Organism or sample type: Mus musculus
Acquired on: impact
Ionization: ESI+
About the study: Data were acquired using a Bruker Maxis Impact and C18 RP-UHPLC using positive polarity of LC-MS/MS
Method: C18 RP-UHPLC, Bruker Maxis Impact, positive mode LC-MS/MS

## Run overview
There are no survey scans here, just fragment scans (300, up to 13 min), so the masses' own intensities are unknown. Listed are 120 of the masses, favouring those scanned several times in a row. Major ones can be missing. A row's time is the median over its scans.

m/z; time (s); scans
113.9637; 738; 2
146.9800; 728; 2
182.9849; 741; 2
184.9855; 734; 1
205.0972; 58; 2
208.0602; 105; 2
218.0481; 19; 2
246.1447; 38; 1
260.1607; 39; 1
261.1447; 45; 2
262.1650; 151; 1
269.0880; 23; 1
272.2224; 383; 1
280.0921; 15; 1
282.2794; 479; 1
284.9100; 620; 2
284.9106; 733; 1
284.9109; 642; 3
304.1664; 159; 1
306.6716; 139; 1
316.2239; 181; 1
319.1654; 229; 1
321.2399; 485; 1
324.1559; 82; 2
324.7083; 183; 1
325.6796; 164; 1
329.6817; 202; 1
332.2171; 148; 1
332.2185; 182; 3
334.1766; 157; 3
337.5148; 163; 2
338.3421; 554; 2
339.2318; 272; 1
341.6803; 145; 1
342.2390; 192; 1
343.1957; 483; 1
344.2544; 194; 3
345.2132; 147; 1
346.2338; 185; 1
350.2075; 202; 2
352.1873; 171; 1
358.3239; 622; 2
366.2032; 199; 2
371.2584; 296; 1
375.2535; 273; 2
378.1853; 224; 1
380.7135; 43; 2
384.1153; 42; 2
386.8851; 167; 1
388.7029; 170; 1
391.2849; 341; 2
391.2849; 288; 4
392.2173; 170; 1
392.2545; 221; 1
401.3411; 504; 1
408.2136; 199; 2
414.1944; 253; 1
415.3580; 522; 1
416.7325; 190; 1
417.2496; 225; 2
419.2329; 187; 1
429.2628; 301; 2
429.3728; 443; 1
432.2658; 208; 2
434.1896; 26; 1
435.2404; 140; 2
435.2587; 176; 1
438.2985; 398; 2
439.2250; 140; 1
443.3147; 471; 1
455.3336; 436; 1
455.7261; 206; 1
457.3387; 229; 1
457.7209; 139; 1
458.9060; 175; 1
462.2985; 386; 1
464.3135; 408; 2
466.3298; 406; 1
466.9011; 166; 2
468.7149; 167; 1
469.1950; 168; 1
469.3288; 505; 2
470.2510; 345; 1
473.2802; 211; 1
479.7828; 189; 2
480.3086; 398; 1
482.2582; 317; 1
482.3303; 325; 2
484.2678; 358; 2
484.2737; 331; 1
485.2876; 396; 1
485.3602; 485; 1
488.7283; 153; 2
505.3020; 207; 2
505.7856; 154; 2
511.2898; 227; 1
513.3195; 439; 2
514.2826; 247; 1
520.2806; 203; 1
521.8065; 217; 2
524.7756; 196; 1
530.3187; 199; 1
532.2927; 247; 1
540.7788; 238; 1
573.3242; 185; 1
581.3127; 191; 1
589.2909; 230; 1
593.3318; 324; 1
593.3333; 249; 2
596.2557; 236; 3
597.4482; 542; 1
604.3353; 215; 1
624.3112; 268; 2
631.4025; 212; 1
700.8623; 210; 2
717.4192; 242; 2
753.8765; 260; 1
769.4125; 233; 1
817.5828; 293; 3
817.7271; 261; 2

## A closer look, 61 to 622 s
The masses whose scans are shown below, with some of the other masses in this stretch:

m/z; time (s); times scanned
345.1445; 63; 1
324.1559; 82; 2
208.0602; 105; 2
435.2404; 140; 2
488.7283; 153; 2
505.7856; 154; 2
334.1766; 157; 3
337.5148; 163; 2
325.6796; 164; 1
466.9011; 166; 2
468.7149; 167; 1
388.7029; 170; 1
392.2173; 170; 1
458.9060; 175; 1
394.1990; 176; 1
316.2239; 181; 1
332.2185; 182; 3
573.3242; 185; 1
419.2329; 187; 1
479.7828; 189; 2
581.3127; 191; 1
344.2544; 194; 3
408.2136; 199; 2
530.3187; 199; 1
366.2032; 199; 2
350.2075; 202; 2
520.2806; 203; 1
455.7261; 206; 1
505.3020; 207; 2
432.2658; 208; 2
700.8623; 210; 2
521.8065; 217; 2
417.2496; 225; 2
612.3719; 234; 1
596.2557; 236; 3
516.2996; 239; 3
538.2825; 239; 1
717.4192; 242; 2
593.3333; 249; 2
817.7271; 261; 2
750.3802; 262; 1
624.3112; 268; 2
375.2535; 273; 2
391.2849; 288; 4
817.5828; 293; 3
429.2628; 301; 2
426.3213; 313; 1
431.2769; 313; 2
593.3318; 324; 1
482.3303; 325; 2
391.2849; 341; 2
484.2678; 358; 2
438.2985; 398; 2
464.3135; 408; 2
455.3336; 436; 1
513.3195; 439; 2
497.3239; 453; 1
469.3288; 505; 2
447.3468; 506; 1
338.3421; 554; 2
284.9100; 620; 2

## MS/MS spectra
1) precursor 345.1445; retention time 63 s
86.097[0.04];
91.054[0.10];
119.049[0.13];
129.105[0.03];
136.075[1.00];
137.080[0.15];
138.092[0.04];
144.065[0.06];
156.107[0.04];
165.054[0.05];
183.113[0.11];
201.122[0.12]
C18H20N2O5, [M+H]+: Tyr-Tyr or an isomer (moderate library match). NC(Cc1ccc(O)cc1)C(=O)NC(Cc1ccc(O)cc1)C(=O)O.
Fragment ions:
- m/z 165.054 C9H9O3+
- m/z 136.075 C8H10NO+
- m/z 119.049 C8H7O+
- m/z 91.054 C7H7+
- m/z 86.097 C5H12N+

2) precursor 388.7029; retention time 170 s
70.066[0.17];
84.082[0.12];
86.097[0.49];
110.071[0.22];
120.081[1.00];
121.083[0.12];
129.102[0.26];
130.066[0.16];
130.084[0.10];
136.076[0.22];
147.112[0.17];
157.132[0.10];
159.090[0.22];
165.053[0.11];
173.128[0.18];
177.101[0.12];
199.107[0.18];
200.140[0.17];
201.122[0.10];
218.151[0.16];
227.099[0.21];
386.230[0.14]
Low-mass fragments fit 136.076 C8H10NO+, 110.071 C5H8N3+, 86.097 C5H12N+. Formula: undetermined. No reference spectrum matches.

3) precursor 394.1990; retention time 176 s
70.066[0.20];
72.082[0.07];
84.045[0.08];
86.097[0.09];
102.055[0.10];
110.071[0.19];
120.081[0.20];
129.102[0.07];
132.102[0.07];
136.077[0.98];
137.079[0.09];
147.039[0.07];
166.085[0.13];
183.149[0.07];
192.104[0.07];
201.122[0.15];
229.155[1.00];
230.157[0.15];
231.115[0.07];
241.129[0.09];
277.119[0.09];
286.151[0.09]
C19H28N3O6+; most likely C19H27N3O6 as [M+H]+. No structure assigned. (p = 0.92).
Fragment ions:
- m/z 277.119 C14H17N2O4+
- m/z 229.155 C11H21N2O3+
- m/z 183.149 C10H19N2O+
- m/z 166.085 C9H12NO2+
- m/z 147.039 C4H7N2O4+
- m/z 136.077 C8H10NO+
- m/z 132.102 C6H14NO2+
- m/z 129.102 C6H13N2O+
- m/z 110.071 C5H8N3+
- m/z 102.055 C4H8NO2+
- m/z 86.097 C5H12N+
- m/z 84.045 C4H6NO+
- m/z 70.066 C4H8N+

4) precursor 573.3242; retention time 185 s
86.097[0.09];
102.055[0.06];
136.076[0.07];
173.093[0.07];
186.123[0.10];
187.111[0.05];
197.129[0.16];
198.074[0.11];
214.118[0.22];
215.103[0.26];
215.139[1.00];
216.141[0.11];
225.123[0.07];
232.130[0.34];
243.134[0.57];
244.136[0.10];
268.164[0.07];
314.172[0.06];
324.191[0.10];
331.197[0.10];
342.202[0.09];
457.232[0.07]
C25H45N6O9+; most likely C25H44N6O9 as [M+H]+. No structure assigned. (p = 0.96).
Fragment ions:
- m/z 342.202 C16H28N3O5+
- m/z 331.197 C14H27N4O5+
- m/z 324.191 C16H26N3O4+
- m/z 243.134 C11H19N2O4+
- m/z 232.130 C9H18N3O4+
- m/z 225.123 C11H17N2O3+
- m/z 215.139 C10H19N2O3+
- m/z 214.118 C9H16N3O3+
- m/z 197.129 C10H17N2O2+
- m/z 187.111 C13H15O+
- m/z 186.123 C8H16N3O2+
- m/z 173.093 C7H13N2O3+
- m/z 136.076 C8H10NO+
- m/z 102.055 C4H8NO2+
- m/z 86.097 C5H12N+

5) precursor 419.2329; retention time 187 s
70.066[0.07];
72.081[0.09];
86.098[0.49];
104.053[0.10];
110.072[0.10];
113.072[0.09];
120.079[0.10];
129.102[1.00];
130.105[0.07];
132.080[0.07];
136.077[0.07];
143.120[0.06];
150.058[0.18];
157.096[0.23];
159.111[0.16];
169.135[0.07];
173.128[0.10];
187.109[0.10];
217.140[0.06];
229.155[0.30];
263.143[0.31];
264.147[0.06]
C18H35N4O5S+; most likely C18H34N4O5S as [M+H]+. No structure assigned. (p = 0.91).
Fragment ions:
- m/z 229.155 C11H21N2O3+
- m/z 173.128 C8H17N2O2+
- m/z 157.096 C7H13N2O2+
- m/z 150.058 C5H12NO2S+
- m/z 132.080 C9H10N+
- m/z 129.102 C6H13N2O+
- m/z 110.072 C5H8N3+
- m/z 104.053 C4H10NS+
- m/z 72.081 C4H10N+
- m/z 70.066 C4H8N+

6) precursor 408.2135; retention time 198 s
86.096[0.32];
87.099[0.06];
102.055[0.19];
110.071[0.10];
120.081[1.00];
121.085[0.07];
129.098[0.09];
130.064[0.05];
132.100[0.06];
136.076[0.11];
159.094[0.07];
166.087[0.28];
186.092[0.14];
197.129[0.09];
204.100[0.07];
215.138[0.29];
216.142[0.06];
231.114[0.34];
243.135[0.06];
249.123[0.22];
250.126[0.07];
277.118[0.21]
C20H30N3O6+; most likely C20H29N3O6 as [M+H]+. No structure assigned. (p = 0.97).
Chance of each structure for C20H29N3O6 [M+H]+:
- Glu-Phe-Leu, CC(C)CC(NC(=O)C(Cc1ccccc1)NC(=O)C(N)CCC(=O)O)C(=O)O: 46%
- Glu-Phe-Ile, CCC(C)C(NC(=O)C(Cc1ccccc1)NC(=O)C(N)CCC(=O)O)C(=O)O: 13%
- something else: 41%
Fragment ions:
- m/z 277.118 C14H17N2O4+
- m/z 249.123 C13H17N2O3+
- m/z 231.114 C13H15N2O2+
- m/z 215.138 C10H19N2O3+
- m/z 197.129 C10H17N2O2+
- m/z 166.087 C9H12NO2+
- m/z 136.076 C8H10NO+
- m/z 110.071 C5H8N3+
- m/z 102.055 C4H8NO2+
- m/z 86.096 C5H12N+

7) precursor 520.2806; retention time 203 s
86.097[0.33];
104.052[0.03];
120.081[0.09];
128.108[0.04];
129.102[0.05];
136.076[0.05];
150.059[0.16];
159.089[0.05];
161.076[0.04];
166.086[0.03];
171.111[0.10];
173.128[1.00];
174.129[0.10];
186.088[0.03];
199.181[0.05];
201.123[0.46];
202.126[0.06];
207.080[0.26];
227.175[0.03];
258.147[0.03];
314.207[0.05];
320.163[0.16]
C22H42N5O7S+; most likely C22H41N5O7S as [M+H]+. No structure assigned. (p = 0.93).
Fragment ions:
- m/z 320.163 C13H26N3O4S+
- m/z 314.207 C15H28N3O4+
- m/z 201.123 C9H17N2O3+
- m/z 199.181 C11H23N2O+
- m/z 173.128 C8H17N2O2+
- m/z 150.059 C5H12NO2S+
- m/z 136.076 C8H10NO+
- m/z 129.102 C6H13N2O+
- m/z 86.097 C5H12N+

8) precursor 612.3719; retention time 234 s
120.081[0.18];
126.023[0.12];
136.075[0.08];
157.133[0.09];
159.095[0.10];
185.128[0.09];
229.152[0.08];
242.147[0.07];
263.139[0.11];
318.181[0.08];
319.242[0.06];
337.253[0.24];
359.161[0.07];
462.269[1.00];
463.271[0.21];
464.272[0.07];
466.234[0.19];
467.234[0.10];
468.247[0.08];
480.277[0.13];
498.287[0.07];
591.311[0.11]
Low-mass fragments fit 157.133 C8H17N2O+, 136.075 C8H10NO+. Formula: undetermined. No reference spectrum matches.

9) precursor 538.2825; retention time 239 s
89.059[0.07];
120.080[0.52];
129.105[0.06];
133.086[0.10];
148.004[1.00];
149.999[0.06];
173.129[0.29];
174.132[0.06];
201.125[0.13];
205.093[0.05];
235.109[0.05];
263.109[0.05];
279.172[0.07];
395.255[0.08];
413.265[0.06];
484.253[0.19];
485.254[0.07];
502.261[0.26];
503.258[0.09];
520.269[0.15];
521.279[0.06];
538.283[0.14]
C26H45NNaO7S+; most likely C26H45NO7S as [M+Na]+. No structure assigned. (p = 0.94). Class: Steroids and steroid derivatives.
Chance of each structure for C26H45NO7S [M+Na]+:
- CC(CCC(=O)NCCS(=O)(=O)O)C1CCC2C3(O)CCC4CC(O)CCC4(C)C3CC(O)C12C: 7%
- CC(CCC(=O)NCCS(=O)(=O)O)C1CCC2C3CC(O)C4CC(O)CCC4(C)C3CC(O)C12C: 5%
- CC(CCC(=O)NCCS(=O)(=O)O)C1CCC2C3C(O)CC4CC(O)CCC4(C)C3(O)CCC12C: 4%
- CC(CCC(=O)NCCS(=O)(=O)O)C1CCC2(O)C3C(O)CC4CC(O)CCC4(C)C3CCC12C: 4%
- something else: 80%
Fragment ions:
- m/z 538.283 precursor
- m/z 520.269 C26H43NNaO6S+
- m/z 413.265 C24H38NaO4+
- m/z 201.125 C12H18NaO+
- m/z 149.999 C5H5NNaOS+

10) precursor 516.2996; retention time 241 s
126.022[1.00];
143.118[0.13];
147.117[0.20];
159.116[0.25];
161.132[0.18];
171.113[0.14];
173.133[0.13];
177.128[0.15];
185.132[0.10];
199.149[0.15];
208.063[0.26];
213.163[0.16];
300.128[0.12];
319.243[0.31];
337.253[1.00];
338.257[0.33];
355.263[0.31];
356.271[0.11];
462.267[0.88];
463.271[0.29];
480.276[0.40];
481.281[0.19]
Appears at about the same time as scan 9, and together they fit one molecule, C26H45NO7S, as [M+Na]+ there and [M+H]+ here. taurohyocholic acid, C26H45NO7S, [M+H]+, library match (level 2). SMILES CC(CCC(=O)NCCS(=O)(=O)O)C1CCC2C3C(O)C(O)C4CC(O)CCC4(C)C3CCC12C.
Fragment ions:
- m/z 480.276 C26H42NO5S+
- m/z 462.267 C26H40NO4S+
- m/z 356.271 C24H36O2+•
- m/z 355.263 C24H35O2+
- m/z 337.253 C24H33O+
- m/z 319.243 C24H31+
- m/z 185.132 C14H17+
- m/z 177.128 C12H17O+
- m/z 173.133 C13H17+
- m/z 161.132 C12H17+
- m/z 159.116 C12H15+
- m/z 147.117 C11H15+
- m/z 126.022 C2H8NO3S+

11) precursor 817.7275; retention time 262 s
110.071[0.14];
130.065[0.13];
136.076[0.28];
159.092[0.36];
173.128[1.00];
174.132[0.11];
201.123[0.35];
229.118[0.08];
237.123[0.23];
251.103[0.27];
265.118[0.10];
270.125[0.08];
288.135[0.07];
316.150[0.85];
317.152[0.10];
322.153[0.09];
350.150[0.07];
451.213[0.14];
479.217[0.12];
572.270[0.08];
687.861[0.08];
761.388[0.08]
Low-mass fragments fit 173.128 C8H17N2O2+, 159.092 C10H11N2+, 136.076 C8H10NO+, 130.065 C9H8N+, 110.071 C5H8N3+. Formula: undetermined. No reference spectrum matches.

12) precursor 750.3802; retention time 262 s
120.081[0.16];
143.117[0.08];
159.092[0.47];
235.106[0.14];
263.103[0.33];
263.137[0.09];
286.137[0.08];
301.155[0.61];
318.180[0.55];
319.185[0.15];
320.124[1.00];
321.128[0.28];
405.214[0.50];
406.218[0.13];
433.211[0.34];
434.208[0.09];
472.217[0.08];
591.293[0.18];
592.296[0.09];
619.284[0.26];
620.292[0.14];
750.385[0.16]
C38H52N7O9+; most likely C38H51N7O9 as [M+H]+. No structure assigned. (p = 0.89).
Fragment ions:
- m/z 750.385 precursor
- m/z 472.217 C23H30N5O6+
- m/z 434.208 C25H28N3O4+
- m/z 320.124 C15H18N3O5+
- m/z 301.155 C17H21N2O3+
- m/z 235.106 C10H13N5O2+•
- m/z 159.092 C10H11N2+

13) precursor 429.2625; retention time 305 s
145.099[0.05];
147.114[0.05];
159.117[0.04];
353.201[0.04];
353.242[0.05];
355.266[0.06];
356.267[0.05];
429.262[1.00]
C24H38NaO5+; most likely C24H38O5 as [M+Na]+. No structure assigned. (p = 0.86). Class: Steroids and steroid derivatives.
Chance of each structure for C24H38O5 [M+Na]+:
- 3-alpha-7-beta-12-keto, CC(CCC(=O)O)C1CCC2C3C(O)CC4CC(O)CCC4(C)C3CC(=O)C12C: 20%
- CC1CC(=O)C(C)(CCC(=O)O)C2CCC3(C)C(C(C)CCC(=O)O)CCC3C12: 5%
- something else: 75%
Fragment ions:
- m/z 429.262 precursor
- m/z 356.267 C22H37NaO2+•
- m/z 159.117 C12H15+

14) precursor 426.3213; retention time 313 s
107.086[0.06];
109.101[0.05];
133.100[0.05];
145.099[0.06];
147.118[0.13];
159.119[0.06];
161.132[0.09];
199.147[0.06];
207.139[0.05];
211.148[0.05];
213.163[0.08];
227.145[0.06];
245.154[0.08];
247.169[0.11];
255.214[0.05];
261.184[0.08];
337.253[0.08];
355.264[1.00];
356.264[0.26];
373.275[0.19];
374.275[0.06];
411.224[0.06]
Likely cholic acid, CC(CCC(=O)O)C1CCC2C3C(O)CC4CC(O)CCC4(C)C3CC(O)C12C or a close isomer (C24H40O5, [M+NH4]+). A better scan would help confirm this. (p = 0.87).
Chance of each structure for C24H40O5 [M+NH4]+:
- cholic acid, CC(CCC(=O)O)C1CCC2C3C(O)CC4CC(O)CCC4(C)C3CC(O)C12C: 33%
- Muricholic acid, CC(CCC(=O)O)C1CCC2C3C(O)C(O)C4CC(O)CCC4(C)C3CCC12C: 14%
- 1,3,12-Trihydroxycholan-24-oic acid, CC(CCC(=O)O)C1CCC2C3CCC4CC(O)CC(O)C4(C)C3CC(O)C12C: 4%
- avicholic acid, CC(CCC(=O)O)C1C(O)CC2C3C(O)CC4CC(O)CCC4(C)C3CCC21C: 4%
- 6a,12a-Dihydroxylithocholic acid, CC(CCC(=O)O)C1CCC2C3CC(O)C4CC(O)CCC4(C)C3CC(O)C12C: 3%
- something else: 42%
Fragment ions:
- m/z 373.275 C24H37O3+
- m/z 355.264 C24H35O2+
- m/z 337.253 C24H33O+
- m/z 213.163 C16H21+
- m/z 211.148 C16H19+
- m/z 161.132 C12H17+
- m/z 133.100 C10H13+
- m/z 109.101 C8H13+
- m/z 107.086 C8H11+

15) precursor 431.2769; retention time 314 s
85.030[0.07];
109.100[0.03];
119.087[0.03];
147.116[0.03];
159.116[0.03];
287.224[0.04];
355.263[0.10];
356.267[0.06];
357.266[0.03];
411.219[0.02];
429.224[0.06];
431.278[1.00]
Comes out with scan 14, and the two masses fit one molecule, C24H40O5, as [M+NH4]+ there and [M+Na]+ here. That would make the ion C24H40NaO5+.

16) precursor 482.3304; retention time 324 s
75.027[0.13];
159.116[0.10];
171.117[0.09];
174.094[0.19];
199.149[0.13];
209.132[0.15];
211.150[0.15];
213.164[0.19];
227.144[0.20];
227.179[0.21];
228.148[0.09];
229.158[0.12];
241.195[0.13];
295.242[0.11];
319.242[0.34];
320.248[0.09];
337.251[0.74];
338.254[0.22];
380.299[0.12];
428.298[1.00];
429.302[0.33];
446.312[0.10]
[M+H]+ of C27H47NO4S; best candidate, uncertain: CSCCNC(=O)CCC(C)C1CCC2C3C(O)CC4CC(O)CCC4(C)C3CC(O)C12C. (p = 0.52).
Chance of each structure for C27H47NO4S [M+H]+:
- CSCCNC(=O)CCC(C)C1CCC2C3C(O)CC4CC(O)CCC4(C)C3CC(O)C12C: 52%
- CSCCNC(=O)CCC(C)C1CCC2C3C(O)C(O)C4CC(O)CCC4(C)C3CCC12C: 9%
- something else: 39%
Fragment ions:
- m/z 428.298 C27H42NOS+
- m/z 380.299 C23H42NOS+
- m/z 319.242 C24H31+
- m/z 241.195 C18H25+
- m/z 229.158 C16H21O+
- m/z 227.179 C17H23+
- m/z 227.144 C16H19O+
- m/z 213.164 C16H21+
- m/z 209.132 C16H17+
- m/z 199.149 C15H19+
- m/z 174.094 C8H16NOS+
- m/z 171.117 C13H15+
- m/z 159.116 C12H15+
- m/z 75.027 C3H7S+

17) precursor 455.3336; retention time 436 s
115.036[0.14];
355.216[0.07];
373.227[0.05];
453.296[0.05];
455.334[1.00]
Best ion formula, uncertain: C24H48NaO6+. A better scan would help confirm this.

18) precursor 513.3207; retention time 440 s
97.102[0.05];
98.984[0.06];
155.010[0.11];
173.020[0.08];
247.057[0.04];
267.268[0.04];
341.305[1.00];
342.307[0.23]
Likely the lipid LPG 18:0 (C24H49O9P, [M+H]+). (p = 0.74).
Fragment ions:
- m/z 341.305 C21H41O3+
- m/z 247.057 C6H16O8P+
- m/z 173.020 C3H10O6P+
- m/z 155.010 C3H8O5P+
- m/z 98.984 H4O4P+
- m/z 97.102 C7H13+

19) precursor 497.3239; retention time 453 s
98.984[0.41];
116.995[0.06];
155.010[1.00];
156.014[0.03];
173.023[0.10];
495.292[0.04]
Lipid LPG O-18:1 (C24H49O8P, [M+H]+); chains and positions are not fixed. (p = 0.91).
Fragment ions:
- m/z 155.010 C3H8O5P+
- m/z 98.984 H4O4P+

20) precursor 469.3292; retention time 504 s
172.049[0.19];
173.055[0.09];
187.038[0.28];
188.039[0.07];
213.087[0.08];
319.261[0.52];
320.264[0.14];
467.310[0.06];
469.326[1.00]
Best ion formula, uncertain: C28H46NaO4+. Another ion of the same compound would help confirm this. (p = 0.90).
Fragment ions:
- m/z 469.326 precursor
- m/z 319.261 C19H36NaO2+
- m/z 172.049 C9H9NaO2+•

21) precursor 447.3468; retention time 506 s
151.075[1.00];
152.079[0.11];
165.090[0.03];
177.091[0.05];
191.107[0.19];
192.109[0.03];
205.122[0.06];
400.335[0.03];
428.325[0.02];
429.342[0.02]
Tentatively 13'-Carboxy-gamma-tocopherol, Cc1c(O)cc2c(c1C)OC(C)(CCCC(C)CCCC(C)CCCC(C)C(=O)O)CC2 or a related isomer (C28H46O4, [M+H]+). (p = 0.52).
Chance of each structure for C28H46O4 [M+H]+:
- 13'-Carboxy-gamma-tocopherol, Cc1c(O)cc2c(c1C)OC(C)(CCCC(C)CCCC(C)CCCC(C)C(=O)O)CC2: 49%
- CC1=C(C)C(=O)C(CCC(C)CCCC(C)CCCC(C)CCCC(C)C(=O)O)=CC1=O: 11%
- COc1cc(C)c2c(c1)CCC(C)(CCCC(C)CCCC(C)CCCC(C)C(=O)O)O2: 3%
- something else: 37%
Fragment ions:
- m/z 205.122 C13H17O2+
- m/z 191.107 C12H15O2+
- m/z 177.091 C11H13O2+
- m/z 151.075 C9H11O2+

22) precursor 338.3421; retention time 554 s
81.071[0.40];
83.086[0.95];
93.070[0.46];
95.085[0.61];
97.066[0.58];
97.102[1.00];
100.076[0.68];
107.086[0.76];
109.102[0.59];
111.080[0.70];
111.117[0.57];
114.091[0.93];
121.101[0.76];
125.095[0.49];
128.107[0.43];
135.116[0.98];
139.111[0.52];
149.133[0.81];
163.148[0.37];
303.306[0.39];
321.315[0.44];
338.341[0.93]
C22H44NO+; most likely C22H43NO as [M+H]+. No structure assigned. (p = 0.96). Class: Fatty Acyls.
Fragment ions:
- m/z 338.341 precursor
- m/z 321.315 C22H41O+
- m/z 163.148 C12H19+
- m/z 149.133 C11H17+
- m/z 139.111 C9H15O+
- m/z 135.116 C10H15+
- m/z 128.107 C7H14NO+
- m/z 125.095 C8H13O+
- m/z 121.101 C9H13+
- m/z 114.091 C6H12NO+
- m/z 111.117 C8H15+
- m/z 111.080 C7H11O+
- m/z 109.102 C8H13+
- m/z 107.086 C8H11+
- m/z 100.076 C5H10NO+
- m/z 97.102 C7H13+
- m/z 97.066 C6H9O+
- m/z 95.085 C7H11+
- m/z 93.070 C7H9+
- m/z 83.086 C6H11+

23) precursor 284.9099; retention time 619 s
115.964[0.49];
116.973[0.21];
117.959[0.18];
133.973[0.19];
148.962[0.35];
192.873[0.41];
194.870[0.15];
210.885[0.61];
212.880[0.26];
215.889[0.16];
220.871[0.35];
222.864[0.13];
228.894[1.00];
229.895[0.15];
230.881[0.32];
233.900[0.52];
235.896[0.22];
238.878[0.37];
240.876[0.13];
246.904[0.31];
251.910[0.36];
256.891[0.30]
Reads as inorganic or metal-containing ion. (p = 0.80)

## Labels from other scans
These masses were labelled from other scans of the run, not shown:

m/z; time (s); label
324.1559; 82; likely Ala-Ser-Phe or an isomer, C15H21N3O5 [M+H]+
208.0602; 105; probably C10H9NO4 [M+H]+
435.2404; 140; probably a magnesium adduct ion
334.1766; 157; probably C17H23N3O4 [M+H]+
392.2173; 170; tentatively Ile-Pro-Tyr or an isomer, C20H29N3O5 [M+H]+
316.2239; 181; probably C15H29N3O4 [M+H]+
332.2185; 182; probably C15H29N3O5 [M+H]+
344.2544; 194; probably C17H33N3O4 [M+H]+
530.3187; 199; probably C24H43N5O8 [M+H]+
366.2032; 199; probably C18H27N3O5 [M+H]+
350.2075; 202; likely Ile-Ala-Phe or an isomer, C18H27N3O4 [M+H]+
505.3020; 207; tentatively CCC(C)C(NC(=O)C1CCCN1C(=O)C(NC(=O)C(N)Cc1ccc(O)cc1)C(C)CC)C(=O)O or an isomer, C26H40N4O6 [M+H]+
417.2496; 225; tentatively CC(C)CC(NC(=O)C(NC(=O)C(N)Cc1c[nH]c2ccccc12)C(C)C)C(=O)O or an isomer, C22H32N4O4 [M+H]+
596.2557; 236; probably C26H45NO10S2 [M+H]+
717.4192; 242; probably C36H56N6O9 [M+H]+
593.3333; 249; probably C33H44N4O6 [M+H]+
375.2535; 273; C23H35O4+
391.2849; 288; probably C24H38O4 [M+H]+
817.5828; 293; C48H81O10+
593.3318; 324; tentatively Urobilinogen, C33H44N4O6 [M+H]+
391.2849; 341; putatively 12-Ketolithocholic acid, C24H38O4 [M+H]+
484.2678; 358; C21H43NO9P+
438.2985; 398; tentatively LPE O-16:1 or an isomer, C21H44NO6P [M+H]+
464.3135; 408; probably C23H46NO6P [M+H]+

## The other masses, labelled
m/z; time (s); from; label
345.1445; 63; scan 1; tentatively Tyr-Tyr or an isomer, C18H20N2O5 [M+H]+
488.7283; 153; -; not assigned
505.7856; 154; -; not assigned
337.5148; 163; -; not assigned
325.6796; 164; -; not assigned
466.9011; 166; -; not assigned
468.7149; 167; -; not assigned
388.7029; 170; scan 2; not assigned
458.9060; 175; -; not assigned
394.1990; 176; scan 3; probably C19H27N3O6 [M+H]+
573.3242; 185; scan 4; probably C25H44N6O9 [M+H]+
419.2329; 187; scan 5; probably C18H34N4O5S [M+H]+
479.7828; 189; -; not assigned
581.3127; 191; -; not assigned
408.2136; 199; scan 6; probably C20H29N3O6 [M+H]+
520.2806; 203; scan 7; probably C22H41N5O7S [M+H]+
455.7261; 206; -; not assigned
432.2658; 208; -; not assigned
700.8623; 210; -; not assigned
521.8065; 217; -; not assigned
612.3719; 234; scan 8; not assigned
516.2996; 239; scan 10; putatively taurohyocholic acid, C26H45NO7S [M+H]+
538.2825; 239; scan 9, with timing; probably [M+Na]+ of the molecule that gives 516.2996 (putatively taurohyocholic acid)
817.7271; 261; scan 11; not assigned
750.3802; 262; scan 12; probably C38H51N7O9 [M+H]+
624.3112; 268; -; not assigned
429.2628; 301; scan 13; probably C24H38O5 [M+Na]+
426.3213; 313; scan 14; likely cholic acid or an isomer, C24H40O5 [M+NH4]+
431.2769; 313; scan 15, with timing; probably [M+Na]+ of the molecule that gives 426.3213 (likely cholic acid or an isomer)
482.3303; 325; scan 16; tentatively CSCCNC(=O)CCC(C)C1CCC2C3C(O)CC4CC(O)CCC4(C)C3CC(O)C12C, C27H47NO4S [M+H]+
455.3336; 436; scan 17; tentatively C24H48NaO6+
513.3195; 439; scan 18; likely LPG 18:0, C24H49O9P [M+H]+
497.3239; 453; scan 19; LPG O-18:1, C24H49O8P [M+H]+
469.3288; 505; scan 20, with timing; probably [M+Na]+ of the molecule that gives 447.3468 (tentatively 13'-Carboxy-gamma-tocopherol or an isomer)
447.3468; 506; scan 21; tentatively 13'-Carboxy-gamma-tocopherol or an isomer, C28H46O4 [M+H]+
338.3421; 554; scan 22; probably C22H43NO [M+H]+
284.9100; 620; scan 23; probably an inorganic or metal-containing ion

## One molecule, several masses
- At 239 s, 2 masses probably come from one molecule, putatively taurohyocholic acid (C26H45NO7S): 516.2996 [M+H]+ and 538.2825 [M+Na]+.
- At 313 s, 2 masses probably come from one molecule, likely cholic acid or an isomer (C24H40O5): 426.3213 [M+NH4]+ and 431.2769 [M+Na]+.
- At 506 s, 2 masses probably come from one molecule, tentatively 13'-Carboxy-gamma-tocopherol or an isomer (C28H46O4): 447.3468 [M+H]+ and 469.3288 [M+Na]+.